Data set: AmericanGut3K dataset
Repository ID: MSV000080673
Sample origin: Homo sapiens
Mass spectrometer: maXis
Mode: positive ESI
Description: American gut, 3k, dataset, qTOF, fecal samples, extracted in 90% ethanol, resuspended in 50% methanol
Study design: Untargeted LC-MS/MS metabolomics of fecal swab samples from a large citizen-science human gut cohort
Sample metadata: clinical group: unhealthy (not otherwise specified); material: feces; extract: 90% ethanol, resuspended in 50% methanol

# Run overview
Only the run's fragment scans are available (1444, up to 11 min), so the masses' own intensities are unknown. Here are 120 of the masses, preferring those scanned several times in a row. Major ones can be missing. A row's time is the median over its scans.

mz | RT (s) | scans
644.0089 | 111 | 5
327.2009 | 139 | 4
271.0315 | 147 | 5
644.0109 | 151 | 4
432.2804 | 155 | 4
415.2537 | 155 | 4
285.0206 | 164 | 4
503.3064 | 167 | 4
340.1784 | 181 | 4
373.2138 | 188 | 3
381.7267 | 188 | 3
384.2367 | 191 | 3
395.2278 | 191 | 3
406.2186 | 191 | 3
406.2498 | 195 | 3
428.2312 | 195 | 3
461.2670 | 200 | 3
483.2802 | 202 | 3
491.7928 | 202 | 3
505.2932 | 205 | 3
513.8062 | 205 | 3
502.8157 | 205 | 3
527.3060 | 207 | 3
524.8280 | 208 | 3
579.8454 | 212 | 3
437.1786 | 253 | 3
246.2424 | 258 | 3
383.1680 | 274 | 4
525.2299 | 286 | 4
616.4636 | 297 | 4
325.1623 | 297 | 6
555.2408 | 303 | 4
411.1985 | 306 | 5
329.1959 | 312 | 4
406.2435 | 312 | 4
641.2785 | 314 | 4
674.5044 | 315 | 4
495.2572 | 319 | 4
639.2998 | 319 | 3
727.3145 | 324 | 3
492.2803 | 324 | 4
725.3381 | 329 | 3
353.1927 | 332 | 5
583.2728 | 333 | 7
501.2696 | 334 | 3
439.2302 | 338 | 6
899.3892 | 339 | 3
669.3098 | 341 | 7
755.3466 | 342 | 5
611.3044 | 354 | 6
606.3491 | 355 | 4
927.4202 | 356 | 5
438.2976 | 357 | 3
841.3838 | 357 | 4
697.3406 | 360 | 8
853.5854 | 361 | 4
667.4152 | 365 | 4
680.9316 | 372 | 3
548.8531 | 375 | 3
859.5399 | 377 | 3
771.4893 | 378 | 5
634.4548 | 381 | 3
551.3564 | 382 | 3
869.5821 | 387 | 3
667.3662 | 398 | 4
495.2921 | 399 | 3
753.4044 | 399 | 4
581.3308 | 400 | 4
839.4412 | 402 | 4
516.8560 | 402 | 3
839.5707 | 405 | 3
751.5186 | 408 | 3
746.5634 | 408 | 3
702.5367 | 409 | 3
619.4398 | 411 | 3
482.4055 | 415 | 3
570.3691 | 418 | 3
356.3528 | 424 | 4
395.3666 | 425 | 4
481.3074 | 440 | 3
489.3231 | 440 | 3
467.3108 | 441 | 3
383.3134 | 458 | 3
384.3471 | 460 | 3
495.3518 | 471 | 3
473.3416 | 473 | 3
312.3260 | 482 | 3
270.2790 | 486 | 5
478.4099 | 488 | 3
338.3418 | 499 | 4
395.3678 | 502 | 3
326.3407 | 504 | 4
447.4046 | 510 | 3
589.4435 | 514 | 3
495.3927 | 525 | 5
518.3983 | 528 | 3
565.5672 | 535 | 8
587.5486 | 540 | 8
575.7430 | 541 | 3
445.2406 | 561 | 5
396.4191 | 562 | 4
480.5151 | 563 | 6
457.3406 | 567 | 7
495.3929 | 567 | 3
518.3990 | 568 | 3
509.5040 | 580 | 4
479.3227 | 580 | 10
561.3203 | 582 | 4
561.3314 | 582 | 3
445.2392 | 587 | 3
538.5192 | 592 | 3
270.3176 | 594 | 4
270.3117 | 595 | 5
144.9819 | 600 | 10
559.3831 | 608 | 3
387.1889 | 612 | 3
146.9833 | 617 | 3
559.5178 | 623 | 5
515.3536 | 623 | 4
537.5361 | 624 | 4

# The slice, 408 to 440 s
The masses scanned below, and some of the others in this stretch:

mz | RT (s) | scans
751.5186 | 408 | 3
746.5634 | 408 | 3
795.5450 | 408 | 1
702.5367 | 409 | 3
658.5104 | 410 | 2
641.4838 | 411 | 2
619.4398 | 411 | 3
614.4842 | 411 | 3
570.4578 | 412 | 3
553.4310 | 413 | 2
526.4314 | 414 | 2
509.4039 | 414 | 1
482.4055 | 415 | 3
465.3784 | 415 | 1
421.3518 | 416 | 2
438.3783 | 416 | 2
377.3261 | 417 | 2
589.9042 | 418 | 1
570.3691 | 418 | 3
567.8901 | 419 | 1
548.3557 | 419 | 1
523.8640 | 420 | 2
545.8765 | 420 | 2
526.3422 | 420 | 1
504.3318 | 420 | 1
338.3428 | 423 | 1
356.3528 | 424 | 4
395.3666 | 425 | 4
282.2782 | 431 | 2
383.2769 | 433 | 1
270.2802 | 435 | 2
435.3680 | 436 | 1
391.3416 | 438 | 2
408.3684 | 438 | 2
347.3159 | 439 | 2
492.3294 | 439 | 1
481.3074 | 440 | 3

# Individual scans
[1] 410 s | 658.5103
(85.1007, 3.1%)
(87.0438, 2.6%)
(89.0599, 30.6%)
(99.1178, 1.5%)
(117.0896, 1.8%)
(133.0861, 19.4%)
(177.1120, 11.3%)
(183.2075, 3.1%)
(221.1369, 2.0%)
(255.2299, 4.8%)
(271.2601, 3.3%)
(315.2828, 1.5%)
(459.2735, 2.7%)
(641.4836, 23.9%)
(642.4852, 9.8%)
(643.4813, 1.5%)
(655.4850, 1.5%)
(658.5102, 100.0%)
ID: [M+NH4]+ of C33H68O11; a weak lead is C13-Alcohol-10-ethoxylate, CCCCCCCCCCCCCOCCOCCOCCOCCOCCOCCOCCOCCOCCOCCO or something close to it. Likely class: Organooxygen compounds.
Possible structures for C33H68O11 [M+NH4]+ (probability):
- C13-Alcohol-10-ethoxylate, CCCCCCCCCCCCCOCCOCCOCCOCCOCCOCCOCCOCCOCCOCCO, p=40%
- CC(C)CCCCCCCCCCOCCOCCOCCOCCOCCOCCOCCOCCOCCOCCO, p=7%
- not listed, p=53%
Annotated peaks:
- 658.5102 = precursor
- 641.4836 = C33H69O11+ loss of NH3
- 255.2299 = C16H31O2+
- 221.1369 = C10H21O5+
- 133.0861 = C6H13O3+
- 89.0599 = C4H9O2+
- 87.0438 = C4H7O2+
- 85.1007 = C6H13+

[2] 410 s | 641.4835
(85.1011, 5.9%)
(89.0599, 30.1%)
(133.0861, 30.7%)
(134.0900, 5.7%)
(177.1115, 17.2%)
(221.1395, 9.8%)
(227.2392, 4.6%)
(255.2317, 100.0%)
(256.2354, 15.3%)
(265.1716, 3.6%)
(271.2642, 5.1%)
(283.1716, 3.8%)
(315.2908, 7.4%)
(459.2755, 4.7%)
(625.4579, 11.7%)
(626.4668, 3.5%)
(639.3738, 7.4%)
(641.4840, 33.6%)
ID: Appears at about the same time as scan 1, and together they fit one molecule, C33H68O11, as [M+NH4]+ there and [M+H]+ here. The ion is then C33H69O11+.
Possible structures for C33H68O11 [M+H]+ (probability):
- C13-Alcohol-10-ethoxylate, CCCCCCCCCCCCCOCCOCCOCCOCCOCCOCCOCCOCCOCCOCCO, p=30%
- CC(C)CCCCCCCCCCOCCOCCOCCOCCOCCOCCOCCOCCOCCOCCO, p=3%
- not listed, p=67%
Annotated peaks:
- 641.4840 = precursor
- 271.2642 = C17H35O2+
- 255.2317 = C16H31O2+
- 133.0861 = C6H13O3+
- 89.0599 = C4H9O2+
- 85.1011 = C6H13+

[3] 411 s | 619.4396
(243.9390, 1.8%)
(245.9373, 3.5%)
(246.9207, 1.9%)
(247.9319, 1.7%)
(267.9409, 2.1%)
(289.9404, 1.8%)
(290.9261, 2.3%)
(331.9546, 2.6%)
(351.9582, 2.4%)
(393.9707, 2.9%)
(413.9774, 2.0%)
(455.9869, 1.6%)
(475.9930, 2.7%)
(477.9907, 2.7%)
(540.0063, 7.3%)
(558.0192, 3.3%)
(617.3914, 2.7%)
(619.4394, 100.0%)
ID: Best ion formula, uncertain: C31H64NaO10+. This ion alone may not settle the call.

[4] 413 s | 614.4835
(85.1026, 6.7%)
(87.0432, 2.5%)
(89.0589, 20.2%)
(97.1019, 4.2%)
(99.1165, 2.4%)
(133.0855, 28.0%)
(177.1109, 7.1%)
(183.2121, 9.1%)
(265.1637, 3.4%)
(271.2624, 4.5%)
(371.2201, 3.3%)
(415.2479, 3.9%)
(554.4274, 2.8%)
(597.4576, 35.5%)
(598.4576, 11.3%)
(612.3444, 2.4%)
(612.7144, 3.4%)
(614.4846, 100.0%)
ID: [M+NH4]+ of C31H64O10; a weak lead is CCCCCCCCCCCCCOCCOCCOCCOCCOCCOCCOCCOCCOCCO or something close to it. Likely class: Organooxygen compounds.
Possible structures for C31H64O10 [M+NH4]+ (probability):
- CCCCCCCCCCCCCOCCOCCOCCOCCOCCOCCOCCOCCOCCO, p=37%
- CC(C)CCCCCCCCCCOCCOCCOCCOCCOCCOCCOCCOCCOCCO, p=6%
- CCCCCCCCCCC(C)COCCOCCOCCOCCOCCOCCOCCOCCOCCO, p=4%
- not listed, p=53%
Annotated peaks:
- 614.4846 = precursor
- 597.4576 = C31H65O10+ loss of NH3
- 554.4274 = C28H60NO9+ loss of C3H8O
- 271.2624 = C17H35O2+
- 265.1637 = C12H25O6+
- 133.0855 = C6H13O3+
- 99.1165 = C7H15+
- 97.1019 = C7H13+
- 89.0589 = C4H9O2+
- 87.0432 = C4H7O2+

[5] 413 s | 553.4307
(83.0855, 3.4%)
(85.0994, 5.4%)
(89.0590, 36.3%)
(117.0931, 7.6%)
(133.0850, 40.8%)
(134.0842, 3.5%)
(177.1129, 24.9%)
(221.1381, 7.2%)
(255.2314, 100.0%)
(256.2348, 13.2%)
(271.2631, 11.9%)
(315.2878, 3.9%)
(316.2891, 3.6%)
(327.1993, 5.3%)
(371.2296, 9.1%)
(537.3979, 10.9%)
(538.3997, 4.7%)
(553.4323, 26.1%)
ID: Ion C29H61O9+, likely [M+H]+ of C29H60O9; structure open. Likely class: Organooxygen compounds.
Possible structures for C29H60O9 [M+H]+ (probability):
- CCCCCCCCCCCCCOCCOCCOCCOCCOCCOCCOCCOCCO, p=42%
- not listed, p=58%
Annotated peaks:
- 553.4323 = precursor
- 537.3979 = C28H57O9+ loss of CH4
- 327.1993 = C14H31O8+
- 271.2631 = C17H35O2+
- 255.2314 = C16H31O2+
- 221.1381 = C10H21O5+
- 133.0850 = C6H13O3+
- 89.0590 = C4H9O2+

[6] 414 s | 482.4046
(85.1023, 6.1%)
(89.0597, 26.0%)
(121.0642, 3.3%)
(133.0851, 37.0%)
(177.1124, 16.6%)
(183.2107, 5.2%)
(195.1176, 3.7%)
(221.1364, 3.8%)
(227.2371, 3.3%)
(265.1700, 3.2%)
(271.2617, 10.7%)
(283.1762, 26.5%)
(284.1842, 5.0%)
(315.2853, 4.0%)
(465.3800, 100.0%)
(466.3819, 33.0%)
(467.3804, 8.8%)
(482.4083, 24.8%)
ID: Ion C25H56NO7+, likely [M+NH4]+ of C25H52O7; structure open. Likely class: Organooxygen compounds.
Possible structures for C25H52O7 [M+NH4]+ (probability):
- CCCCCCCCCCCCCOCCOCCOCCOCCOCCOCCO, p=33%
- CC(C)CCCCCCCCCCOCCOCCOCCOCCOCCOCCO, p=15%
- not listed, p=52%
Annotated peaks:
- 482.4083 = precursor
- 465.3800 = C25H53O7+ loss of NH3
- 283.1762 = C12H27O7+
- 183.2107 = C13H27+

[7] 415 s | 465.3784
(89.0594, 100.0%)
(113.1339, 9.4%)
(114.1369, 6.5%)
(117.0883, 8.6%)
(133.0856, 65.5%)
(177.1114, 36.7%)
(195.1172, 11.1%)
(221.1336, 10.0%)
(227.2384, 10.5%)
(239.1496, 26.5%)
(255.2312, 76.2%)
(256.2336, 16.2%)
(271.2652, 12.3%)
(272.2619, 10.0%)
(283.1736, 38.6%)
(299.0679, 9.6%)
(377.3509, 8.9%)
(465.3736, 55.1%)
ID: Appears at about the same time as scan 6, and the two masses fit one molecule, C25H52O7, as [M+NH4]+ there and [M+H]+ here. From this scan alone: Tentative formulas, best first: C25H53O7+, score 0.57. The first would be C25H52O7 as [M+H]+. Under C25H53O7+: fragments: 283.1736 C12H27O7+, 255.2312 C16H31O2+, 239.1496 C10H23O6+. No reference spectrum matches.

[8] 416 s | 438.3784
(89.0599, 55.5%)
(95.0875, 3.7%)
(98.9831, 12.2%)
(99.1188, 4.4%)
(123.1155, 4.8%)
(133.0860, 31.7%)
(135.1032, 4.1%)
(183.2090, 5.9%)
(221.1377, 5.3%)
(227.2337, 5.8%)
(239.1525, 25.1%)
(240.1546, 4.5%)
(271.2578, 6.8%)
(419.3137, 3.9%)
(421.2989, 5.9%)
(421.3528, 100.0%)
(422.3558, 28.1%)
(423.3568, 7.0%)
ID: Best ion formula, uncertain: C23H52NO6+. This ion alone may not settle the call.
Annotated peaks:
- 421.3528 = C23H49O6+ loss of NH3

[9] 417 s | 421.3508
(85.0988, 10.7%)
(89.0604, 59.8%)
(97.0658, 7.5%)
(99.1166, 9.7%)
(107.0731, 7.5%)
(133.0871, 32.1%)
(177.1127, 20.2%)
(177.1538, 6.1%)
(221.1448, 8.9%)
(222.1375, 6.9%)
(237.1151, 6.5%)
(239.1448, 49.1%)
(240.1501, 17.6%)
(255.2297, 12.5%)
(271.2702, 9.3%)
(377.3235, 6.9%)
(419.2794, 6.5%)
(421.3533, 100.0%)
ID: Composition C23H49O6+; not identified further. This scan alone may not settle the call.

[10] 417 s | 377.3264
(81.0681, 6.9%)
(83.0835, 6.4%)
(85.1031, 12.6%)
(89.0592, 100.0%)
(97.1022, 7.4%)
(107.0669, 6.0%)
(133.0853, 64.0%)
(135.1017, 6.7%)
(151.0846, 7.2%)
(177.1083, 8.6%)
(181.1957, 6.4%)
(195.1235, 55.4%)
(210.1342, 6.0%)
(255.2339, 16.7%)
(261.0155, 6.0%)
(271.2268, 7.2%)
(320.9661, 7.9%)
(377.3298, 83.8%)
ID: Tentative formulas, best first: C21H45O5+, score 0.58. The first would be C21H44O5 as [M+H]+. Under C21H45O5+: peaks explained: 195.1235 C8H19O5+, 181.1957 C13H25+, 135.1017 C6H15O3+. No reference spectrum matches.

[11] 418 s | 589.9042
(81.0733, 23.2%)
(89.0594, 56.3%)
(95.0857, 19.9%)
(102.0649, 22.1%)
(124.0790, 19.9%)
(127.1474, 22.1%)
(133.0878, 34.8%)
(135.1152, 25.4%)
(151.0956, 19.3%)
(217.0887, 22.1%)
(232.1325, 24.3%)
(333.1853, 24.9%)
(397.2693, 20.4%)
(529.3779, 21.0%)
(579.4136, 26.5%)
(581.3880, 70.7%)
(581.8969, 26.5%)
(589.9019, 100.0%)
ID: By mass alone: 127.1474 C9H19+, 95.0857 C7H11+, 89.0594 C4H9O2+. Formula: undetermined. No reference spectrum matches.

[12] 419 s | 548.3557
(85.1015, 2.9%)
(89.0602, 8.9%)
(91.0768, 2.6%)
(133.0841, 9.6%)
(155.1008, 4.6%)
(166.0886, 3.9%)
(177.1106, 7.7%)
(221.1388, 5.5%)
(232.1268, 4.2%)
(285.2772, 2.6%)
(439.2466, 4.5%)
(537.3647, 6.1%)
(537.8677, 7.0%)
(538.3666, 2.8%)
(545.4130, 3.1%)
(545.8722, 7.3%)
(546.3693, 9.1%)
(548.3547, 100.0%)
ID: Best ion formula, uncertain: C26H55KNO8+. This ion alone may not settle the call.

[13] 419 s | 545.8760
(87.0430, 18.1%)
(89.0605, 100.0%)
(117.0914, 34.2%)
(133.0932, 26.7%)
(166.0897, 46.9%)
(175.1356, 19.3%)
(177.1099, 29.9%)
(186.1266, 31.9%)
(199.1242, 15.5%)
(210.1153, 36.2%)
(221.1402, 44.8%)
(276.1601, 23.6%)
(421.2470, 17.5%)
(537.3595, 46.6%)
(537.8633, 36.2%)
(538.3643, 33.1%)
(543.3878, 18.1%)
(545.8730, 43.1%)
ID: By mass alone: 117.0914 C6H13O2+, 89.0605 C4H9O2+, 87.0430 C4H7O2+. Formula: undetermined. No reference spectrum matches.

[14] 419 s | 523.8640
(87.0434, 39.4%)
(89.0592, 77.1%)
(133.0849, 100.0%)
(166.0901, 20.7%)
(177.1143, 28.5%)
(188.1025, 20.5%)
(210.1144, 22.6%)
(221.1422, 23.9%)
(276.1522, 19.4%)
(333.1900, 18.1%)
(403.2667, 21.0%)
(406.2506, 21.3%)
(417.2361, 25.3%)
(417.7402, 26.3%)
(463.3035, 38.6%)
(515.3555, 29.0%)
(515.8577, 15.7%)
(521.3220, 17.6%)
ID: By mass alone: 89.0592 C4H9O2+, 87.0434 C4H7O2+. Formula: undetermined. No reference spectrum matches.

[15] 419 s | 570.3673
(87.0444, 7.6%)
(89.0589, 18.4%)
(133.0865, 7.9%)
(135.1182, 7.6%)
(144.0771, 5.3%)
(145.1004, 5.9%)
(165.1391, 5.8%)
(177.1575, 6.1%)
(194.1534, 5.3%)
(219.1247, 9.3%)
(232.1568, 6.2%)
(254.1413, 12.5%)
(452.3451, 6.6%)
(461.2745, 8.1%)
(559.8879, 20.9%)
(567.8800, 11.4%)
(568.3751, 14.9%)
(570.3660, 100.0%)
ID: By mass alone: 165.1391 C10H17N2+, 145.1004 C11H13+, 133.0865 C6H13O3+, 89.0589 C4H9O2+, 87.0444 C4H7O2+. Formula: undetermined. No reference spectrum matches.

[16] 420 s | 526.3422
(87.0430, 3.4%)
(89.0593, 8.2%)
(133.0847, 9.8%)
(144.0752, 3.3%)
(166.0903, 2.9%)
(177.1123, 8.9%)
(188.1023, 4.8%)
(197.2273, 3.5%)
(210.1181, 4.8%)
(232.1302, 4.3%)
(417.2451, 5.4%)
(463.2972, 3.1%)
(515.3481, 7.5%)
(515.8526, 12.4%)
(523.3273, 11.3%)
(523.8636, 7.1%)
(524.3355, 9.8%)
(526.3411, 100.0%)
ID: By mass alone: 89.0593 C4H9O2+, 87.0430 C4H7O2+. Formula: undetermined. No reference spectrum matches.

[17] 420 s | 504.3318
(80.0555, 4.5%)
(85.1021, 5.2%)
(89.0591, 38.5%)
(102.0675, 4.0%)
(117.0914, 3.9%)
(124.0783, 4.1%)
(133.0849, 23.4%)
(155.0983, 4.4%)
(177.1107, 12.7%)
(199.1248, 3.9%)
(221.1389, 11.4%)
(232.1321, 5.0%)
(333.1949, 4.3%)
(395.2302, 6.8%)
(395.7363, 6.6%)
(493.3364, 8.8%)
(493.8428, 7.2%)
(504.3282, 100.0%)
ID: Best ion formula, uncertain: C29H46NO6+. This spectrum alone may not be enough to confirm it.
Annotated peaks:
- 504.3282 = precursor
- 395.2302 = C21H33NO6+•
- 333.1949 = C19H27NO4+•
- 232.1321 = C14H18NO2+
- 117.0914 = C6H13O2+

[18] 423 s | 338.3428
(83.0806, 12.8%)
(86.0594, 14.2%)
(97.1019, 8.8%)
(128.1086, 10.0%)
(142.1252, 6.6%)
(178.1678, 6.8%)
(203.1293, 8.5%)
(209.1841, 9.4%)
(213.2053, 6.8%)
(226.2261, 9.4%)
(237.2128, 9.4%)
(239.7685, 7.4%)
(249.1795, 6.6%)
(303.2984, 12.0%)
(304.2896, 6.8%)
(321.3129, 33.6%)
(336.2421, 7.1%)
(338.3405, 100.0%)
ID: Ion C22H44NO+, likely [M+H]+ of C22H43NO; structure open.

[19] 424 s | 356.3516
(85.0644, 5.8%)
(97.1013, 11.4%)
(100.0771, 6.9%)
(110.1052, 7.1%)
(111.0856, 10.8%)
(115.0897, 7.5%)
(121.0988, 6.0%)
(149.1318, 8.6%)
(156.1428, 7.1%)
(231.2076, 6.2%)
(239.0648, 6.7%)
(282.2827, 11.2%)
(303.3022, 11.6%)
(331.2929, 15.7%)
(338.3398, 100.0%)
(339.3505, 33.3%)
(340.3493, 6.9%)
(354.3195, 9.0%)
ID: Ion C22H46NO2+, likely [M+H]+ of C22H45NO2; structure open.
Annotated peaks:
- 338.3398 = C22H44NO+ loss of H2O
- 303.3022 = C22H39+ loss of 2 H2O + NH3
- 149.1318 = C11H17+
- 97.1013 = C7H13+
- 85.0644 = C5H9O+

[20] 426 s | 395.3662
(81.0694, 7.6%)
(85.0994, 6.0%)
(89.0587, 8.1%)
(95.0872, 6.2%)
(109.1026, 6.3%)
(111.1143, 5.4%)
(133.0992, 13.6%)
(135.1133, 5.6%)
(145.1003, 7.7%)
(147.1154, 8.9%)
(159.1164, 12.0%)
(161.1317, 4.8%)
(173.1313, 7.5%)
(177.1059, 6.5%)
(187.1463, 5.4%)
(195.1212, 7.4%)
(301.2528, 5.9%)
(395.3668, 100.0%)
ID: Best ion formula, uncertain: C29H47+. This scan alone may not settle the call.

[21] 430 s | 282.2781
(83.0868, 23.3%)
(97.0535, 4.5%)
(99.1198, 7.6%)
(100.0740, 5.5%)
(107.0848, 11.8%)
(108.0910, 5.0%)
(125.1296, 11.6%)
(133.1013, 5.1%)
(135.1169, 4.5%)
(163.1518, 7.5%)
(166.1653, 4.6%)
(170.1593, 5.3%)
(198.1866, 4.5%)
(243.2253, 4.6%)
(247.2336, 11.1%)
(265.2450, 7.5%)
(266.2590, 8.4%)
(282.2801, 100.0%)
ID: Best ion formula, uncertain: C18H36NO+.

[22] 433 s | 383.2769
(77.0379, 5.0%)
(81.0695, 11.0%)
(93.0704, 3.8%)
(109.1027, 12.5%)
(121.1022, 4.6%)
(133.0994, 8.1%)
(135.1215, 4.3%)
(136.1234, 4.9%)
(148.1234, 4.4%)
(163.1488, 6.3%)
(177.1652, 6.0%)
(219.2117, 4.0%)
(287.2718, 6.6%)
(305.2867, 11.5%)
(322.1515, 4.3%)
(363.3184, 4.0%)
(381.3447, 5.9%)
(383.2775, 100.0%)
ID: Best ion formula, uncertain: C22H39O5+. This scan alone may not settle the call.

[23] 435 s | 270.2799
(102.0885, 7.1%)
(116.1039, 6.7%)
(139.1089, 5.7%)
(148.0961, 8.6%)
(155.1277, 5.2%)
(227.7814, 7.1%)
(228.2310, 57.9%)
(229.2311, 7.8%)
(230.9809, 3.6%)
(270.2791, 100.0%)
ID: Ion C17H36NO+, likely [M+H]+ of C17H35NO; structure open. This scan alone may not settle the call.
Possible structures for C17H35NO [M+H]+ (probability):
- N-propyltetradecanamide, CCCCCCCCCCCCCC(=O)NCCC, p=7%
- N-(propan-2-yl)tetradecanamide, CCCCCCCCCCCCCC(=O)NC(C)C, p=3%
- not listed, p=90%
Annotated peaks:
- 270.2791 = precursor
- 228.2310 = C14H30NO+ loss of C3H6

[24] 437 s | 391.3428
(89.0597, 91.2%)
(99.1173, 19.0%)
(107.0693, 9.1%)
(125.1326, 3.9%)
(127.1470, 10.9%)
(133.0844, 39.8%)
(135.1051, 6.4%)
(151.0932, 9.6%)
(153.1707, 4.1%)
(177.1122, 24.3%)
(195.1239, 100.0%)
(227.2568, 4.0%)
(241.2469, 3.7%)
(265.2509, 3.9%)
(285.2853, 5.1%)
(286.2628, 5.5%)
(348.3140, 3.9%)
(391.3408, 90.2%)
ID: Ion C22H47O5+, likely [M+H]+ of C22H46O5; structure open. This scan alone may not settle the call.
Possible structures for C22H46O5 [M+H]+ (probability):
- 2-[2-[2-(2-tetradecoxyethoxy)ethoxy]ethoxy]ethanol, CCCCCCCCCCCCCCOCCOCCOCCOCCO, p=29%
- 2-[2-[2-(2-tetradecan-6-yloxyethoxy)ethoxy]ethoxy]ethanol, CCCCCCCCC(CCCCC)OCCOCCOCCOCCO, p=4%
- not listed, p=67%
Annotated peaks:
- 391.3408 = precursor
- 127.1470 = C9H19+
- 107.0693 = C4H11O3+
- 99.1173 = C7H15+

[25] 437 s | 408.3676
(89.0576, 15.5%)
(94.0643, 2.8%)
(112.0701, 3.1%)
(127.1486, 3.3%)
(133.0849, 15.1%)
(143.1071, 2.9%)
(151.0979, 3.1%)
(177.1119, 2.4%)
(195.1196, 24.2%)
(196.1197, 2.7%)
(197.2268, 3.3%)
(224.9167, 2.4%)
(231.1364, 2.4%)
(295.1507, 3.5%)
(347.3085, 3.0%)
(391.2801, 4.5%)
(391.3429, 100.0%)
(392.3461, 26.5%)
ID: Comes out with scan 24, and the two masses fit one molecule, C22H46O5, as [M+H]+ there and [M+NH4]+ here. That would make the ion C22H50NO5+.
Possible structures for C22H46O5 [M+NH4]+ (probability):
- 2-[2-[2-(2-tetradecoxyethoxy)ethoxy]ethoxy]ethanol, CCCCCCCCCCCCCCOCCOCCOCCOCCO, p=24%
- not listed, p=76%
Annotated peaks:
- 391.3429 = C22H47O5+ loss of NH3

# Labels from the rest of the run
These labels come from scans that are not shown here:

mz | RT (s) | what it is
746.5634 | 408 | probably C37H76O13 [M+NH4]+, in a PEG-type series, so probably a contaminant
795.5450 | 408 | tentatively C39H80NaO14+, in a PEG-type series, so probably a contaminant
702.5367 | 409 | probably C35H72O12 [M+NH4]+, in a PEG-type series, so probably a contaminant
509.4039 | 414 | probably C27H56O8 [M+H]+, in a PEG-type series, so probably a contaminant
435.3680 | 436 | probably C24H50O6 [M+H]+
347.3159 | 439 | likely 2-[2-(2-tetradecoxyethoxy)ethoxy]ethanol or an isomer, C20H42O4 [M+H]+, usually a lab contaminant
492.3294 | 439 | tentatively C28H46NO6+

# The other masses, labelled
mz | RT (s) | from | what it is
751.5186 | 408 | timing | probably [M+Na]+ of the molecule that gives 746.5634 (C37H76O13), in a PEG-type series, so probably a contaminant
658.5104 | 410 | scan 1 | tentatively C13-Alcohol-10-ethoxylate or an isomer, C33H68O11 [M+NH4]+, usually a lab contaminant
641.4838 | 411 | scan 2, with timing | probably [M+H]+ of the molecule that gives 658.5104 (tentatively C13-Alcohol-10-ethoxylate or an isomer), usually a lab contaminant
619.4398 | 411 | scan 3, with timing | probably [M+Na]+ of the molecule that gives 614.4842 (tentatively CCCCCCCCCCCCCOCCOCCOCCOCCOCCOCCOCCOCCOCCO or an isomer), usually a lab contaminant
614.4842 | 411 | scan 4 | tentatively CCCCCCCCCCCCCOCCOCCOCCOCCOCCOCCOCCOCCOCCO or an isomer, C31H64O10 [M+NH4]+, usually a lab contaminant
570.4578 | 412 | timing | probably [M+NH4]+ of the molecule that gives 553.4310 (C29H60O9), in a PEG-type series, so probably a contaminant
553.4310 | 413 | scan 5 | probably C29H60O9 [M+H]+, in a PEG-type series, so probably a contaminant
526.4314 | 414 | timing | probably [M+NH4]+ of the molecule that gives 509.4039 (C27H56O8), in a PEG-type series, so probably a contaminant
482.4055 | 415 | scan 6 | probably C25H52O7 [M+NH4]+, in a PEG-type series, so probably a contaminant
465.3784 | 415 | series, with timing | probably [M+H]+ of the molecule that gives 482.4055 (C25H52O7), in a PEG-type series, so probably a contaminant
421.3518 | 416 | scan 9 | probably C23H49O6+, in a PEG-type series, so probably a contaminant
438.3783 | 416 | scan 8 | tentatively C23H52NO6+, in a PEG-type series, so probably a contaminant
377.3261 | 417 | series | probably an ethoxylated polymer, one of a series 44.026 Da apart in neutral mass
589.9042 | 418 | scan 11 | unknown
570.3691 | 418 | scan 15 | unknown
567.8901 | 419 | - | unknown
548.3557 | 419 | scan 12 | tentatively C26H55KNO8+
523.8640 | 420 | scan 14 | unknown
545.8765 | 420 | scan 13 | unknown
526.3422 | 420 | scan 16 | unknown
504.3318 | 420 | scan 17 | tentatively C29H46NO6+
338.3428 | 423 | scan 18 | probably C22H43NO [M+H]+
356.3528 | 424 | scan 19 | probably C22H45NO2 [M+H]+
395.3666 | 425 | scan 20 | tentatively C29H47+
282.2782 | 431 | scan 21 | tentatively C18H36NO+
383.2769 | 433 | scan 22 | tentatively C22H39O5+
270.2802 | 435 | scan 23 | probably C17H35NO [M+H]+
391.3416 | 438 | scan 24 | probably C22H46O5 [M+H]+
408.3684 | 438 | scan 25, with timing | probably [M+NH4]+ of the molecule that gives 391.3416 (C22H46O5)
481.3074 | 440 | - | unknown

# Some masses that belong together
- At 408 s, 2 masses probably come from one molecule, C37H76O13, in a PEG-type series, so probably a contaminant: 746.5634 [M+NH4]+ and 751.5186 [M+Na]+.
- At 410 s, 2 masses probably come from one molecule, tentatively C13-Alcohol-10-ethoxylate or an isomer (C33H68O11), usually a lab contaminant: 658.5104 [M+NH4]+ and 641.4838 [M+H]+.
- At 411 s, 2 masses probably come from one molecule, tentatively CCCCCCCCCCCCCOCCOCCOCCOCCOCCOCCOCCOCCOCCO or an isomer (C31H64O10), usually a lab contaminant: 614.4842 [M+NH4]+ and 619.4398 [M+Na]+.
- At 413 s, 2 masses probably come from one molecule, C29H60O9, in a PEG-type series, so probably a contaminant: 553.4310 [M+H]+ and 570.4578 [M+NH4]+.
- At 414 s, 2 masses probably come from one molecule, C27H56O8, in a PEG-type series, so probably a contaminant: 509.4039 [M+H]+ and 526.4314 [M+NH4]+.
- At 415 s, 2 masses probably come from one molecule, C25H52O7, in a PEG-type series, so probably a contaminant: 482.4055 [M+NH4]+ and 465.3784 [M+H]+.
- At 438 s, 2 masses probably come from one molecule, C22H46O5: 391.3416 [M+H]+ and 408.3684 [M+NH4]+.